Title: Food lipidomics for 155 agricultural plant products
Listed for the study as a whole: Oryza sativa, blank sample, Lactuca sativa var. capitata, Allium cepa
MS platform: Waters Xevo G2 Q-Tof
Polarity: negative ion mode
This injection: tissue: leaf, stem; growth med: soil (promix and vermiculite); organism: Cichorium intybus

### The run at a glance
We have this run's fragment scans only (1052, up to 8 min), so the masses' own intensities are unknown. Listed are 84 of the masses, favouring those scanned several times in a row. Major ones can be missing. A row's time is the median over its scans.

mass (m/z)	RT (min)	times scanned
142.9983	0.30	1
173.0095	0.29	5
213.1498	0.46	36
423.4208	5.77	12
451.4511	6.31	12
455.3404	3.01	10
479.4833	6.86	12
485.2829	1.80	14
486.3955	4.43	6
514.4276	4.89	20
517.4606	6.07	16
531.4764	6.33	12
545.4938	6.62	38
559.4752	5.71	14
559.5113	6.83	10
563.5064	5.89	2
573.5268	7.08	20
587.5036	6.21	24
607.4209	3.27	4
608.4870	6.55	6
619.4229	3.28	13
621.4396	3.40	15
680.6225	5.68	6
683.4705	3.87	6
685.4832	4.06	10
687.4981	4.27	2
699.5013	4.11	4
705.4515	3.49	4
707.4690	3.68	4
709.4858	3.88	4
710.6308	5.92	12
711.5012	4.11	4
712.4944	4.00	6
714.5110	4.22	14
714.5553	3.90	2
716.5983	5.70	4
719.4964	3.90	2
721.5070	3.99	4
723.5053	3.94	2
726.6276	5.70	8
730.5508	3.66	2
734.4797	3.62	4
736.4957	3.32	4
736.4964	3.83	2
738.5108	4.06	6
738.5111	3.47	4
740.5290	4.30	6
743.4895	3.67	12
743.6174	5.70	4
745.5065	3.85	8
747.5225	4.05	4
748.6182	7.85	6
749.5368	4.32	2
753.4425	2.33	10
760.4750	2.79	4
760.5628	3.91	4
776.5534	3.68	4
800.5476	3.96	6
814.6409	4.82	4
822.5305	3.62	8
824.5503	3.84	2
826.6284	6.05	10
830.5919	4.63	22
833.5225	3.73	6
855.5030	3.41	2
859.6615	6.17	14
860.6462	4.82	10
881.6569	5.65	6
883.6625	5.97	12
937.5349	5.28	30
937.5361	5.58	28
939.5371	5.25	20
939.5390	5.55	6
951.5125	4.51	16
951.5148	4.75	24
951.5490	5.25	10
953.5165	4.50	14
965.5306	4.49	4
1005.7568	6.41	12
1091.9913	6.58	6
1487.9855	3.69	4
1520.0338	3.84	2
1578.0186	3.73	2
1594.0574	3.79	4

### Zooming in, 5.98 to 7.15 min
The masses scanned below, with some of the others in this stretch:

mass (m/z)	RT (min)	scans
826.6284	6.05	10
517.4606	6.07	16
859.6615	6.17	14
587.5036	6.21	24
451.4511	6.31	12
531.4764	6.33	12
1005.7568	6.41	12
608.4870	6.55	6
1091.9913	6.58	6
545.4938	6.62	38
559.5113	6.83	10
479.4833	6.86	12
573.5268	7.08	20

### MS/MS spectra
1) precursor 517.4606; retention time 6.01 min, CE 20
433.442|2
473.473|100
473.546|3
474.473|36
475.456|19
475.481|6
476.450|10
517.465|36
Likely formula C34H62O3 ([M-H]-, ion C34H61O3-). Estimated probability 0.99.
Peaks: m/z 517.465 precursor | m/z 475.456 C32H59O2- (C2H2O lost) | m/z 473.473 C33H61O- (CO2 lost)
Ranked candidates for C34H62O3 [M-H]-: 0.13 CCCCCCCCCCCCCCCCCCCCCCCCCCCCCc1cc(O)cc(=O)o1 (in silico) | 0.03 CCCCCCCCCCCCCCCCCCCCCCCCCCC(C)Cc1cc(O)cc(=O)o1 (in silico) | 0.84 not listed

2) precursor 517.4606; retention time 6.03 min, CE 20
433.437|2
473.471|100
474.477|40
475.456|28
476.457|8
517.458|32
Likely formula C34H62O3 ([M-H]-, ion C34H61O3-). Estimated probability 0.99. Likely class: Pyrans.
Peaks: m/z 517.458 precursor | m/z 475.456 C32H59O2- (C2H2O lost) | m/z 473.471 C33H61O- (CO2 lost)
Ranked candidates for C34H62O3 [M-H]-: 0.13 CCCCCCCCCCCCCCCCCCCCCCCCCCCCCc1cc(O)cc(=O)o1 (in silico) | 0.03 CCCCCCCCCCCCCCCCCCCCCCCCCCC(C)Cc1cc(O)cc(=O)o1 (in silico) | 0.84 not listed

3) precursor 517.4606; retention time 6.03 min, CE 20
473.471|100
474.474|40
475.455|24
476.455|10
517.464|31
Likely formula C34H62O3 ([M-H]-, ion C34H61O3-). Estimated probability 0.99. Likely class: Pyrans.
Peaks: m/z 517.464 precursor | m/z 475.455 C32H59O2- (C2H2O lost) | m/z 473.471 C33H61O- (CO2 lost)
Ranked candidates for C34H62O3 [M-H]-: 0.13 CCCCCCCCCCCCCCCCCCCCCCCCCCCCCc1cc(O)cc(=O)o1 (in silico) | 0.03 CCCCCCCCCCCCCCCCCCCCCCCCCCC(C)Cc1cc(O)cc(=O)o1 (in silico) | 0.84 not listed

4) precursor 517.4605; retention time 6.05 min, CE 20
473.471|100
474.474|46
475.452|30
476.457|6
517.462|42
Likely formula C34H62O3 ([M-H]-, ion C34H61O3-). Estimated probability 0.99. Likely class: Pyrans.
Peaks: m/z 517.462 precursor | m/z 475.452 C32H59O2- (C2H2O lost) | m/z 473.471 C33H61O- (CO2 lost)
Ranked candidates for C34H62O3 [M-H]-: 0.13 CCCCCCCCCCCCCCCCCCCCCCCCCCCCCc1cc(O)cc(=O)o1 (in silico) | 0.03 CCCCCCCCCCCCCCCCCCCCCCCCCCC(C)Cc1cc(O)cc(=O)o1 (in silico) | 0.84 not listed

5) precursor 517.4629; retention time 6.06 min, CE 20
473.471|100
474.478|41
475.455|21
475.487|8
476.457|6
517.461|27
Likely formula C34H62O3 ([M-H]-, ion C34H61O3-). Estimated probability 0.99.
Peaks: m/z 517.461 precursor | m/z 475.455 C32H59O2- (C2H2O lost) | m/z 473.471 C33H61O- (CO2 lost)
Ranked candidates for C34H62O3 [M-H]-: 0.13 CCCCCCCCCCCCCCCCCCCCCCCCCCCCCc1cc(O)cc(=O)o1 (in silico) | 0.03 CCCCCCCCCCCCCCCCCCCCCCCCCCC(C)Cc1cc(O)cc(=O)o1 (in silico) | 0.84 not listed

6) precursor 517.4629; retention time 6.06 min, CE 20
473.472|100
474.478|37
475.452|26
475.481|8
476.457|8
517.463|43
Likely formula C34H62O3 ([M-H]-, ion C34H61O3-). Estimated probability 0.99.
Peaks: m/z 517.463 precursor | m/z 475.452 C32H59O2- (C2H2O lost) | m/z 473.472 C33H61O- (CO2 lost)
Ranked candidates for C34H62O3 [M-H]-: 0.13 CCCCCCCCCCCCCCCCCCCCCCCCCCCCCc1cc(O)cc(=O)o1 (in silico) | 0.03 CCCCCCCCCCCCCCCCCCCCCCCCCCC(C)Cc1cc(O)cc(=O)o1 (in silico) | 0.84 not listed

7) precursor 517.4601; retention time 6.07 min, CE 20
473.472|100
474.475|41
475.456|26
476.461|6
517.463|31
Likely formula C34H62O3 ([M-H]-, ion C34H61O3-). Estimated probability 0.99. Likely class: Pyrans.
Peaks: m/z 517.463 precursor | m/z 475.456 C32H59O2- (C2H2O lost) | m/z 473.472 C33H61O- (CO2 lost)
Ranked candidates for C34H62O3 [M-H]-: 0.13 CCCCCCCCCCCCCCCCCCCCCCCCCCCCCc1cc(O)cc(=O)o1 (in silico) | 0.03 CCCCCCCCCCCCCCCCCCCCCCCCCCC(C)Cc1cc(O)cc(=O)o1 (in silico) | 0.84 not listed

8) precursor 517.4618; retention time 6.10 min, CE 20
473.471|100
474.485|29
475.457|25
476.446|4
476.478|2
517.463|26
Likely formula C34H62O3 ([M-H]-, ion C34H61O3-). Estimated probability 0.99. Likely class: Pyrans.
Peaks: m/z 517.463 precursor | m/z 475.457 C32H59O2- (C2H2O lost) | m/z 473.471 C33H61O- (CO2 lost)
Ranked candidates for C34H62O3 [M-H]-: 0.13 CCCCCCCCCCCCCCCCCCCCCCCCCCCCCc1cc(O)cc(=O)o1 (in silico) | 0.03 CCCCCCCCCCCCCCCCCCCCCCCCCCC(C)Cc1cc(O)cc(=O)o1 (in silico) | 0.84 not listed

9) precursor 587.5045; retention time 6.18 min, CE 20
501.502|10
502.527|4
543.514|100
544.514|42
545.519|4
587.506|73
Likely formula C38H68O4 ([M-H]-, ion C38H67O4-). Estimated probability 0.98. Likely class: Organooxygen compounds.
Peaks: m/z 587.506 precursor | m/z 543.514 C37H67O2- (CO2 lost) | m/z 501.502 C35H65O- (C3H2O3 lost)
Ranked candidates for C38H68O4 [M-H]-: 0.11 CCCCCCCCCCCCCCCCCCCCCCCCCCCCCCCC(=O)c1c(O)cc(O)cc1O (in silico) | 0.89 not listed

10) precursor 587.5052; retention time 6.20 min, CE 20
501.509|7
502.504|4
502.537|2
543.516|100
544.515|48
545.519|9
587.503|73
Likely formula C38H68O4 ([M-H]-, ion C38H67O4-). Estimated probability 0.98. Likely class: Organooxygen compounds.
Peaks: m/z 587.503 precursor | m/z 543.516 C37H67O2- (CO2 lost) | m/z 501.509 C35H65O- (C3H2O3 lost)
Ranked candidates for C38H68O4 [M-H]-: 0.11 CCCCCCCCCCCCCCCCCCCCCCCCCCCCCCCC(=O)c1c(O)cc(O)cc1O (in silico) | 0.89 not listed

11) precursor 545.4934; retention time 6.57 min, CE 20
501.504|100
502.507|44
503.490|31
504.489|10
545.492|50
Likely formula C36H66O3 ([M-H]-, ion C36H65O3-). Estimated probability 0.98. Likely class: Pyrans.
Peaks: m/z 545.492 precursor | m/z 501.504 C35H65O- (CO2 lost)
Ranked candidates for C36H66O3 [M-H]-: 0.12 CCCCCCCCCCCCCCCCCCCCCCCCCCCCCCCc1cc(O)cc(=O)o1 (in silico) | 0.88 not listed

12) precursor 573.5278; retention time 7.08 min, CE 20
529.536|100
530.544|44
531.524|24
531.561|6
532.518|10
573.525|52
Likely formula C38H70O3 ([M-H]-, ion C38H69O3-). Estimated probability 0.88. Likely class: Pyrans.
Peaks: m/z 573.525 precursor | m/z 529.536 C37H69O- (CO2 lost)
Ranked candidates for C38H70O3 [M-H]-: 0.13 CCCCCCCCCCCCCCCCCCCCCCCCCCCCCCCCCc1cc(O)cc(=O)o1 (in silico) | 0.87 not listed

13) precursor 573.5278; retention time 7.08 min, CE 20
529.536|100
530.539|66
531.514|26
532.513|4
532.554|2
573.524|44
Likely formula C38H70O3 ([M-H]-, ion C38H69O3-). Estimated probability 0.84.
Peaks: m/z 531.514 C36H67O2- (C2H2O lost) | m/z 529.536 C37H69O- (CO2 lost)
Ranked candidates for C38H70O3 [M-H]-: 0.13 CCCCCCCCCCCCCCCCCCCCCCCCCCCCCCCCCc1cc(O)cc(=O)o1 (in silico) | 0.87 not listed

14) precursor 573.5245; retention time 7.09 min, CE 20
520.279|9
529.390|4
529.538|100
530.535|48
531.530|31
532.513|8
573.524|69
Likely formula C38H70O3 ([M-H]-, ion C38H69O3-). Estimated probability 0.87. Likely class: Pyrans.
Peaks: m/z 573.524 precursor | m/z 529.538 C37H69O- (CO2 lost)
Ranked candidates for C38H70O3 [M-H]-: 0.13 CCCCCCCCCCCCCCCCCCCCCCCCCCCCCCCCCc1cc(O)cc(=O)o1 (in silico) | 0.87 not listed

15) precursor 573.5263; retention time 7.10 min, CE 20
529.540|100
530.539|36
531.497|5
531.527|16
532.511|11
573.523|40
Likely formula C38H70O3 ([M-H]-, ion C38H69O3-). Estimated probability 0.87. Likely class: Pyrans.
Peaks: m/z 573.523 precursor | m/z 529.540 C37H69O- (CO2 lost)
Ranked candidates for C38H70O3 [M-H]-: 0.13 CCCCCCCCCCCCCCCCCCCCCCCCCCCCCCCCCc1cc(O)cc(=O)o1 (in silico) | 0.87 not listed

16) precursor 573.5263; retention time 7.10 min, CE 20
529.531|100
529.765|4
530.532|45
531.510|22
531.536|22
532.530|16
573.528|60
Tentative composition C38H69O3-. A better scan would help confirm this.

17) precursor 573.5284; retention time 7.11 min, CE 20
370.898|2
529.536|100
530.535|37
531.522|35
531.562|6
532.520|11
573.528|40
Likely formula C38H70O3 ([M-H]-, ion C38H69O3-). Estimated probability 0.88.
Peaks: m/z 573.528 precursor | m/z 529.536 C37H69O- (CO2 lost)
Ranked candidates for C38H70O3 [M-H]-: 0.13 CCCCCCCCCCCCCCCCCCCCCCCCCCCCCCCCCc1cc(O)cc(=O)o1 (in silico) | 0.87 not listed

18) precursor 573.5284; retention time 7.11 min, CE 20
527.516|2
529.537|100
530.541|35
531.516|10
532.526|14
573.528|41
Likely formula C38H70O3 ([M-H]-, ion C38H69O3-). Estimated probability 0.88.
Peaks: m/z 573.528 precursor | m/z 531.516 C36H67O2- (C2H2O lost) | m/z 529.537 C37H69O- (CO2 lost)
Ranked candidates for C38H70O3 [M-H]-: 0.13 CCCCCCCCCCCCCCCCCCCCCCCCCCCCCCCCCc1cc(O)cc(=O)o1 (in silico) | 0.87 not listed

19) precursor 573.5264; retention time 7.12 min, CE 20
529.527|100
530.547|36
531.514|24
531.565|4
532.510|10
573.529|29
Reads as inorganic or metal-containing ion. Estimated probability 0.80.

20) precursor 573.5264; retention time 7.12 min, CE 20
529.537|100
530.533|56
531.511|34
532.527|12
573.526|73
Likely formula C38H70O3 ([M-H]-, ion C38H69O3-). Estimated probability 0.84.
Peaks: m/z 573.526 precursor | m/z 529.537 C37H69O- (CO2 lost)
Ranked candidates for C38H70O3 [M-H]-: 0.13 CCCCCCCCCCCCCCCCCCCCCCCCCCCCCCCCCc1cc(O)cc(=O)o1 (in silico) | 0.87 not listed

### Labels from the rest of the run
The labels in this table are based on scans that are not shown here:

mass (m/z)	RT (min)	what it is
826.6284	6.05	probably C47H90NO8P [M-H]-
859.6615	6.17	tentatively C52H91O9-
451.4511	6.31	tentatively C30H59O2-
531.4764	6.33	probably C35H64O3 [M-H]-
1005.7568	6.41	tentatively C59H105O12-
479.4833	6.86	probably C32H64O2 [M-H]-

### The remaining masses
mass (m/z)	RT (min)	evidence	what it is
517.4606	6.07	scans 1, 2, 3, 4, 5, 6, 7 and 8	probably C34H62O3 [M-H]-
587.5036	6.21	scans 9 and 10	probably C38H68O4 [M-H]-
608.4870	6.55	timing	probably [M+NO3]- of the molecule that gives 545.4938 (C36H66O3)
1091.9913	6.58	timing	probably [2M-H]- of the molecule that gives 545.4938 (C36H66O3)
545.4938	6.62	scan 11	probably C36H66O3 [M-H]-
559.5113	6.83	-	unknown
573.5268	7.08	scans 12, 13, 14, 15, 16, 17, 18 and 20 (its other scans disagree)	probably C38H70O3 [M-H]-

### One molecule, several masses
- At 6.62 min, 3 masses probably come from one molecule, C36H66O3: 545.4938 [M-H]-, 608.4870 [M+NO3]- and 1091.9913 [2M-H]-.